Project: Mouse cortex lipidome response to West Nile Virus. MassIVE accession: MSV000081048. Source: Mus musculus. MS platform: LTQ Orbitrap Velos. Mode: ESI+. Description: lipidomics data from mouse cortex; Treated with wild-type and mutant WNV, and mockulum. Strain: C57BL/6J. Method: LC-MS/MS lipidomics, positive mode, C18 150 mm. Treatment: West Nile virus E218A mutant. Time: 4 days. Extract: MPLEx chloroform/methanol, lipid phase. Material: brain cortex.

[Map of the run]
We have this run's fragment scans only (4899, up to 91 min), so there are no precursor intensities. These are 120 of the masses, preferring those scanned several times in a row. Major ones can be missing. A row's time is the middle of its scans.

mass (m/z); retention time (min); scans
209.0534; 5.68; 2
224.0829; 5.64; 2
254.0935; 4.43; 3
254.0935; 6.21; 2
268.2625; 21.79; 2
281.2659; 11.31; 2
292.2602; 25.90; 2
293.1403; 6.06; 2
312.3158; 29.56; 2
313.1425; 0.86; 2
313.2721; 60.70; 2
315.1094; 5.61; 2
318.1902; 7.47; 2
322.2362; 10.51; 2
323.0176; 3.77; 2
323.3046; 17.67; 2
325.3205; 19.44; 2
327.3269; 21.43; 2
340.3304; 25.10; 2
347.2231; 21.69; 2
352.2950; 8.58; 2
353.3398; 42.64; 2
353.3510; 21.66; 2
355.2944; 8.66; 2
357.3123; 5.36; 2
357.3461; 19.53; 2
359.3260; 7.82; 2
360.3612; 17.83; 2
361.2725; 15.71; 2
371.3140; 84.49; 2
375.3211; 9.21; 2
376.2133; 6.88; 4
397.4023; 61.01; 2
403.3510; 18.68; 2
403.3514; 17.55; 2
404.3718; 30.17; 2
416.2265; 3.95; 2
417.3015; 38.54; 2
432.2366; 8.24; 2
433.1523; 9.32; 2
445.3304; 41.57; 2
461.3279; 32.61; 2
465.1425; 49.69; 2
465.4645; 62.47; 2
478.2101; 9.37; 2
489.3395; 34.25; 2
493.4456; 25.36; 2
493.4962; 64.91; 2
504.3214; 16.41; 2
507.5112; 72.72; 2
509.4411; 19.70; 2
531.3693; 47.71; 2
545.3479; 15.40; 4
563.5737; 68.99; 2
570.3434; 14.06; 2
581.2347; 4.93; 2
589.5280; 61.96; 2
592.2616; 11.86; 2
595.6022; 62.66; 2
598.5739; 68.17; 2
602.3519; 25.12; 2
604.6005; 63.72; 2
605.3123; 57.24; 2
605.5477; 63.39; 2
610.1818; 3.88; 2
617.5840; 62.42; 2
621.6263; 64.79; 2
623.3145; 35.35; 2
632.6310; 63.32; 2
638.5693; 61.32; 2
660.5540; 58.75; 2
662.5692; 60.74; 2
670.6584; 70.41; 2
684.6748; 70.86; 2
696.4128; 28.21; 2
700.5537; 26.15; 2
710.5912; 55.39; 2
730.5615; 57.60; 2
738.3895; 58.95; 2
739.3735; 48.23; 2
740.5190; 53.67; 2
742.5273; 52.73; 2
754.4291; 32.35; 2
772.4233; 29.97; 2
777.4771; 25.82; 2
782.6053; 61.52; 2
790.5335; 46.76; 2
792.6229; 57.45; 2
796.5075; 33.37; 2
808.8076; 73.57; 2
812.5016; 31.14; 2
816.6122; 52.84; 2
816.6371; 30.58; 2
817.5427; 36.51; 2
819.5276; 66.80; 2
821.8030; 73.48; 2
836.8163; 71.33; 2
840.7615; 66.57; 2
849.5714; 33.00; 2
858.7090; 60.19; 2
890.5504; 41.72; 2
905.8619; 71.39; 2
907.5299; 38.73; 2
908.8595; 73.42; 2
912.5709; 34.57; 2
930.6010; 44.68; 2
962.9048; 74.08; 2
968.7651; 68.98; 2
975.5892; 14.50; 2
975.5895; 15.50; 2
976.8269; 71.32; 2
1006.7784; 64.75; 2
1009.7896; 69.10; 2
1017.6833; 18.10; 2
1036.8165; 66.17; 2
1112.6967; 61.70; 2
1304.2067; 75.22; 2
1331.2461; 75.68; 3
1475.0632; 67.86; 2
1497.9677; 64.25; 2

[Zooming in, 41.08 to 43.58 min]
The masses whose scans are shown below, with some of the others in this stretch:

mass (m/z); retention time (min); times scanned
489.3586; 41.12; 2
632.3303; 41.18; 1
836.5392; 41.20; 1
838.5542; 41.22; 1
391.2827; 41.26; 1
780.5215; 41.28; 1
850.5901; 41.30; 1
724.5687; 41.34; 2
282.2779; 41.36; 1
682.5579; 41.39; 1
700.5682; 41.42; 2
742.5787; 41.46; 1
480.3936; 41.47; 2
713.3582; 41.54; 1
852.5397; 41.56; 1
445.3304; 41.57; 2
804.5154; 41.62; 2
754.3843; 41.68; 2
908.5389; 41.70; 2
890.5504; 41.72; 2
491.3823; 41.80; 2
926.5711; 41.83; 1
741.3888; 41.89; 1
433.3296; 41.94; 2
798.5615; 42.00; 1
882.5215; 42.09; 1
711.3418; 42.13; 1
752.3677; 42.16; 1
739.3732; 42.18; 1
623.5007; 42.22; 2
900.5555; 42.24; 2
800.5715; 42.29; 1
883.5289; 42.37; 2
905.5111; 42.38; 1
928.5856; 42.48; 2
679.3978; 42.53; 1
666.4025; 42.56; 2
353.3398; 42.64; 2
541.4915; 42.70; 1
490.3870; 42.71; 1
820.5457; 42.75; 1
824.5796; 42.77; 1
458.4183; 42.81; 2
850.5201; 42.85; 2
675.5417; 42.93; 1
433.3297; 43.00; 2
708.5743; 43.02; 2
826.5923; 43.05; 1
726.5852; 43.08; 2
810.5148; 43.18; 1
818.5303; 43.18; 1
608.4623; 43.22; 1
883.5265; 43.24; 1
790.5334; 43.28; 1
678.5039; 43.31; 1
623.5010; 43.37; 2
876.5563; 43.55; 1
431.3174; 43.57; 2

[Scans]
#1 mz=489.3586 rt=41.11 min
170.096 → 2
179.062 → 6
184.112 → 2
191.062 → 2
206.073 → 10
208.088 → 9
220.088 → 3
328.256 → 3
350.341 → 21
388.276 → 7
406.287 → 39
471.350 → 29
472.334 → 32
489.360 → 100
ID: Neutral losses: NH3 to 472.334, H2O to 471.350. Tentative formulas, best first: C30H50ClN2O+ 0.27.

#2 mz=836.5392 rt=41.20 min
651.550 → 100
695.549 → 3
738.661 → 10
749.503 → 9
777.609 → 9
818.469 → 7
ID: A weak lead: PS 40:6, C46H78NO10P, [M+H]+. A better scan would help confirm this. (p = 0.61)

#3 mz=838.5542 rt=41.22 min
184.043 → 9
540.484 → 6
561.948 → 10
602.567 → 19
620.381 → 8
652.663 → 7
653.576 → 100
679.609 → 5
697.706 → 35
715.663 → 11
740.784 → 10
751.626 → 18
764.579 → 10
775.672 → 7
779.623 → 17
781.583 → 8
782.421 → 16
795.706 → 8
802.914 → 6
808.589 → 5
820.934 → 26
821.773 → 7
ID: Ion formula probably C46H81NO10P+. Another ion of the same compound would help confirm this.

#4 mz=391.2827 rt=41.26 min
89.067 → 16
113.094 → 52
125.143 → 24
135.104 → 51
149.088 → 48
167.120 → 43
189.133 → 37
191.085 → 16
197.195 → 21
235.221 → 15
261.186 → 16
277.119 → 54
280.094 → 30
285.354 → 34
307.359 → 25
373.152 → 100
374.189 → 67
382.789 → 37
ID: Ion formula probably C24H39O4+. A better scan would help confirm this. Some main peaks are unassigned, so the spectrum may be mixed.

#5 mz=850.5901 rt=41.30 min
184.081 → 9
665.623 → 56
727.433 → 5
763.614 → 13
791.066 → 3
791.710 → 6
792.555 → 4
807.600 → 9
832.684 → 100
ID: Ion formula probably C48H85NO9P+. A better scan would help confirm this. Some main peaks are unassigned, so the spectrum may be mixed.

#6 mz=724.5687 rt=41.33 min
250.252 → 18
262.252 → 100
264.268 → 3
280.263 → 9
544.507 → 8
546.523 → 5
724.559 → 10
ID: A weak lead: HexCer 36:3;O2, C42H77NO8, [M+H]+. (p = 0.64)

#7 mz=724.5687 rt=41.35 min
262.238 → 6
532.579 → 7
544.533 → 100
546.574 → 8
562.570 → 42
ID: Ion formula C42H78NO8+; adduct and structure open. A better scan would help confirm this.

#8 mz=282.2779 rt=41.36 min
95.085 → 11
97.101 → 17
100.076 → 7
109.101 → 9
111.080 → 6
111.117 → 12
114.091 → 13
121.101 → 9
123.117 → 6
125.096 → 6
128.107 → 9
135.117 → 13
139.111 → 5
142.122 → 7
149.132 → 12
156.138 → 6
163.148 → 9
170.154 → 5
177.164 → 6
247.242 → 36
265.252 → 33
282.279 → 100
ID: Neutral losses: NH3 to 265.252, H2O + NH3 to 247.242. Fragments: 265.252 C18H33O+, 247.242 C18H31+, 135.117 C10H15+, 97.101 C7H13+. A weak lead: FA 18:1 amide, C18H35NO, [M+H]+. (p = 0.53)

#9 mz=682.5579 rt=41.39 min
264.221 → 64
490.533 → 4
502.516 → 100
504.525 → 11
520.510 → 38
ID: Reads as inorganic or metal-containing ion. (p = 0.80)

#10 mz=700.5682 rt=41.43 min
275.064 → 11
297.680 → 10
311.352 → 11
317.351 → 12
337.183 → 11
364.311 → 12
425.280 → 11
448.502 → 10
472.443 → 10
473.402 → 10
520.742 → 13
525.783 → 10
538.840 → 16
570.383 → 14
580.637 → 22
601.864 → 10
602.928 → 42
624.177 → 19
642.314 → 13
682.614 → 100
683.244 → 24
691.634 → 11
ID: Ion formula probably C40H78NO8+. Some main peaks are unassigned, so the spectrum may be mixed.

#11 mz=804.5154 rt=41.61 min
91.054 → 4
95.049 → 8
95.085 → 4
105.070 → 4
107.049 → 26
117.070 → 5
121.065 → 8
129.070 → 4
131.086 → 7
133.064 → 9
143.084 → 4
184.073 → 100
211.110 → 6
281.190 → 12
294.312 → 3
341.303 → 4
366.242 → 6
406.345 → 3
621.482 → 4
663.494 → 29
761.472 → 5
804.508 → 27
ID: Small ions: 131.086 C10H11+, 121.065 C8H9O+, 107.049 C7H7O+, 95.049 C6H7O+.

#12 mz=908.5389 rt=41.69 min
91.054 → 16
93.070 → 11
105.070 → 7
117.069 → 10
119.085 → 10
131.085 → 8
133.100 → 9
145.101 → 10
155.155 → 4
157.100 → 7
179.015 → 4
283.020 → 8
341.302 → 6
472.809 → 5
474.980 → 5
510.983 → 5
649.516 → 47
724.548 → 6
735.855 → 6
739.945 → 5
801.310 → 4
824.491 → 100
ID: Small ions: 145.101 C11H13+, 119.085 C9H11+, 117.069 C9H9+, 93.070 C7H9+, 91.054 C7H7+.

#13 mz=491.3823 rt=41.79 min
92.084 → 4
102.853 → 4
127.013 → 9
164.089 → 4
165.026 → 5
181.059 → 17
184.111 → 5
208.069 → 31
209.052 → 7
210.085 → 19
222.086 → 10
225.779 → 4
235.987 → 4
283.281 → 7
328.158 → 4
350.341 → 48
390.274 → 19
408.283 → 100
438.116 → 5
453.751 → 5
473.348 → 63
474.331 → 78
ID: Ion formula probably C29H51N2O4+. A better scan would help confirm this. Some main peaks are unassigned, so the spectrum may be mixed.

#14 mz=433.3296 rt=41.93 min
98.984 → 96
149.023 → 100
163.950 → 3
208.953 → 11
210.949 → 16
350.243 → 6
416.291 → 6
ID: Ion formula probably C27H45O4+. Some main peaks are unassigned, so the spectrum may be mixed.

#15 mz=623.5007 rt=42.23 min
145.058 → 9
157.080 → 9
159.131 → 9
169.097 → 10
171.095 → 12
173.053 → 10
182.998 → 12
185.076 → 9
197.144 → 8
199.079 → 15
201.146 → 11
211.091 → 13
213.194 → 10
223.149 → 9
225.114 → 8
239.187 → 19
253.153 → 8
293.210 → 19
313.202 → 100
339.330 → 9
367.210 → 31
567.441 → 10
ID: Ion formula C41H67O4+; adduct and structure open. A better scan would help confirm this. Some main peaks are unassigned, so the spectrum may be mixed.

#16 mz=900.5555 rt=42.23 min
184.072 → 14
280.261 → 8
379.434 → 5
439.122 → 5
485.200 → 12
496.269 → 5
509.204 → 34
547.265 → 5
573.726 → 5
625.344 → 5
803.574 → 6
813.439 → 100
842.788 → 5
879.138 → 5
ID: Ion formula C47H83NO13P+; adduct and structure open. Another ion of the same compound would help confirm this.

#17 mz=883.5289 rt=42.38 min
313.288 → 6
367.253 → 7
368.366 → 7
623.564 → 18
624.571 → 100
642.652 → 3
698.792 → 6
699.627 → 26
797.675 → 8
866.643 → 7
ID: Ion formula probably C47H80O13P+. A better scan would help confirm this.

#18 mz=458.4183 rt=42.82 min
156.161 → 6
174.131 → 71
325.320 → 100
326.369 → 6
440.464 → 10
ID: Ion formula C27H56NO4+; adduct and structure open. A better scan would help confirm this.

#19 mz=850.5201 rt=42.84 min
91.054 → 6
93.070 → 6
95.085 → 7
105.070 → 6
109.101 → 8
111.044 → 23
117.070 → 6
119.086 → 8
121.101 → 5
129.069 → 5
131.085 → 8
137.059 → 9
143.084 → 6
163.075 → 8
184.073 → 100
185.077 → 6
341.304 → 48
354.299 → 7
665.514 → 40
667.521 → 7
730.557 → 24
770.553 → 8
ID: Small ions: 131.085 C10H11+, 119.086 C9H11+, 111.044 C6H7O2+, 109.101 C8H13+, 95.085 C7H11+.

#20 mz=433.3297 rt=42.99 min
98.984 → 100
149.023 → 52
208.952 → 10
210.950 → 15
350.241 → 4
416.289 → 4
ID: Ion formula probably C27H45O4+. Some main peaks are unassigned, so the spectrum may be mixed.

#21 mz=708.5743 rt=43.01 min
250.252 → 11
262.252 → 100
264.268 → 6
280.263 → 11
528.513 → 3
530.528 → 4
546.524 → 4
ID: Assigned product ions: 280.263 C18H34NO+, 264.268 C18H34N+, 262.252 C18H32N+, 250.252 C17H32N+. Probably HexCer 36:2;O2, C42H79NO8, as [M+H-H2O]+. (p = 0.76)

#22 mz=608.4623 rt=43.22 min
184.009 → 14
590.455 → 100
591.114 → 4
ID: Neutral losses: H2O to 590.455. Probably LPC 24:0, C32H66NO7P, as [M+H]+. (p = 0.76)

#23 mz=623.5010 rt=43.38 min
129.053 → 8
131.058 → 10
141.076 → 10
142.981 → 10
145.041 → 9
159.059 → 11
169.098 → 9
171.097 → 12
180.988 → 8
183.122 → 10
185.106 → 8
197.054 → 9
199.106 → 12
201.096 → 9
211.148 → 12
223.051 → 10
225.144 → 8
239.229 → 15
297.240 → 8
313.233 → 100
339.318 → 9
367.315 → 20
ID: Ion formula C41H67O4+; adduct and structure open. A better scan would help confirm this. Some main peaks are unassigned, so the spectrum may be mixed.

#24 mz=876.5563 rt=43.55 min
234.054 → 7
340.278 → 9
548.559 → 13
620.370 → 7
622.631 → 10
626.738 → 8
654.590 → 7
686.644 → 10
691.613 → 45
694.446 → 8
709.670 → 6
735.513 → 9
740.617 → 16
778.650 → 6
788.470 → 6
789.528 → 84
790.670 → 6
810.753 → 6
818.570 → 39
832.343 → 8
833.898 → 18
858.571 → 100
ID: Fragment formulas: 789.528 C42H78O11P+, 735.513 C39H76O10P+, 694.446 C31H69NO13P+, 234.054 C15H8NO2+. Ion formula probably C45H83NO13P+.

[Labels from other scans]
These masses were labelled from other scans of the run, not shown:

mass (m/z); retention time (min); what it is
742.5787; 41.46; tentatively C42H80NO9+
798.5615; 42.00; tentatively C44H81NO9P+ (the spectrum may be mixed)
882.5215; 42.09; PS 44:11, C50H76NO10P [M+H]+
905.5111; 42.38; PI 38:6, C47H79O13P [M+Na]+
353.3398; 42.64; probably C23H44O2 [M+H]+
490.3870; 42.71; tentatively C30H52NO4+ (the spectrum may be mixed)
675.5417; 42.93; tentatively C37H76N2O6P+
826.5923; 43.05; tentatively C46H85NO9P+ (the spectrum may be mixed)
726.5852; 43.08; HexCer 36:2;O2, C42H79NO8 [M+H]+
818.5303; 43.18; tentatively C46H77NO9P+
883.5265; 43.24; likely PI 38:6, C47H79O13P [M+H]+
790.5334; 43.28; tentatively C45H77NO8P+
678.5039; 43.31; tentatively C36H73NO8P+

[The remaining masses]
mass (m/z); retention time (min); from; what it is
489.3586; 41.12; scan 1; not assigned
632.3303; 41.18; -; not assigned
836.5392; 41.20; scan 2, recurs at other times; tentatively PS 40:6, C46H78NO10P [M+H]+ (perhaps background, or a peak's tail)
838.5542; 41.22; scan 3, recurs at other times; tentatively C46H81NO10P+ (perhaps background, or a peak's tail)
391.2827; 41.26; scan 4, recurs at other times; tentatively C24H39O4+ (the spectrum may be mixed) (perhaps background, or a peak's tail)
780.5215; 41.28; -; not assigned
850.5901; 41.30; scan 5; tentatively C48H85NO9P+ (the spectrum may be mixed)
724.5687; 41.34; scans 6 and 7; tentatively HexCer 36:3;O2, C42H77NO8 [M+H]+
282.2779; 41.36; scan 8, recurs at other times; tentatively FA 18:1 amide, C18H35NO [M+H]+, usually a lab contaminant (perhaps background, or a peak's tail)
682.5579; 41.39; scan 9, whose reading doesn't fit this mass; not assigned
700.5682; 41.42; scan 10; tentatively C40H78NO8+ (the spectrum may be mixed)
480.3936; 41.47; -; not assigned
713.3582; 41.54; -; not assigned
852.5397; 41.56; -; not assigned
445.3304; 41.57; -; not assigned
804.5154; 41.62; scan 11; not assigned
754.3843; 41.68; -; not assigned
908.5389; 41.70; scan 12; not assigned
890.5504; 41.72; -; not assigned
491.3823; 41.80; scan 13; tentatively C29H51N2O4+ (the spectrum may be mixed)
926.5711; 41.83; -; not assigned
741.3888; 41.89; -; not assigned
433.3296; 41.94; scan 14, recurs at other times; tentatively C27H45O4+ (the spectrum may be mixed) (perhaps background, or a peak's tail)
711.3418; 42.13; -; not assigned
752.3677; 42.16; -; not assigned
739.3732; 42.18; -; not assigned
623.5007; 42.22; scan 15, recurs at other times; probably C41H67O4+ (the spectrum may be mixed) (perhaps background, or a peak's tail)
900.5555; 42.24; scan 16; probably C47H83NO13P+
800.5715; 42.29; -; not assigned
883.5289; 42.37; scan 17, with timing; probably [M+H]+ of the molecule that gives 905.5111 (PI 38:6)
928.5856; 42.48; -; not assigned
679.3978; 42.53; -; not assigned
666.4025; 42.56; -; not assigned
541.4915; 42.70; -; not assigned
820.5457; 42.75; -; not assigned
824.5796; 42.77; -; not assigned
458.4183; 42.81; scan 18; probably C27H56NO4+
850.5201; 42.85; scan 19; not assigned
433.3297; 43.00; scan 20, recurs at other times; tentatively C27H45O4+ (the spectrum may be mixed) (perhaps background, or a peak's tail)
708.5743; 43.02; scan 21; likely HexCer 36:2;O2, C42H79NO8 [M+H-H2O]+
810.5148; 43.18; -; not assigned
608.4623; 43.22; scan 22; likely LPC 24:0, C32H66NO7P [M+H]+
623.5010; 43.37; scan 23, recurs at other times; probably C41H67O4+ (the spectrum may be mixed) (perhaps background, or a peak's tail)
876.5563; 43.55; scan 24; tentatively C45H83NO13P+
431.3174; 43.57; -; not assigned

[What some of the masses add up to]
- At 42.38 min, 2 masses probably come from one molecule, PI 38:6 (C47H79O13P): 905.5111 [M+Na]+ and 883.5289 [M+H]+.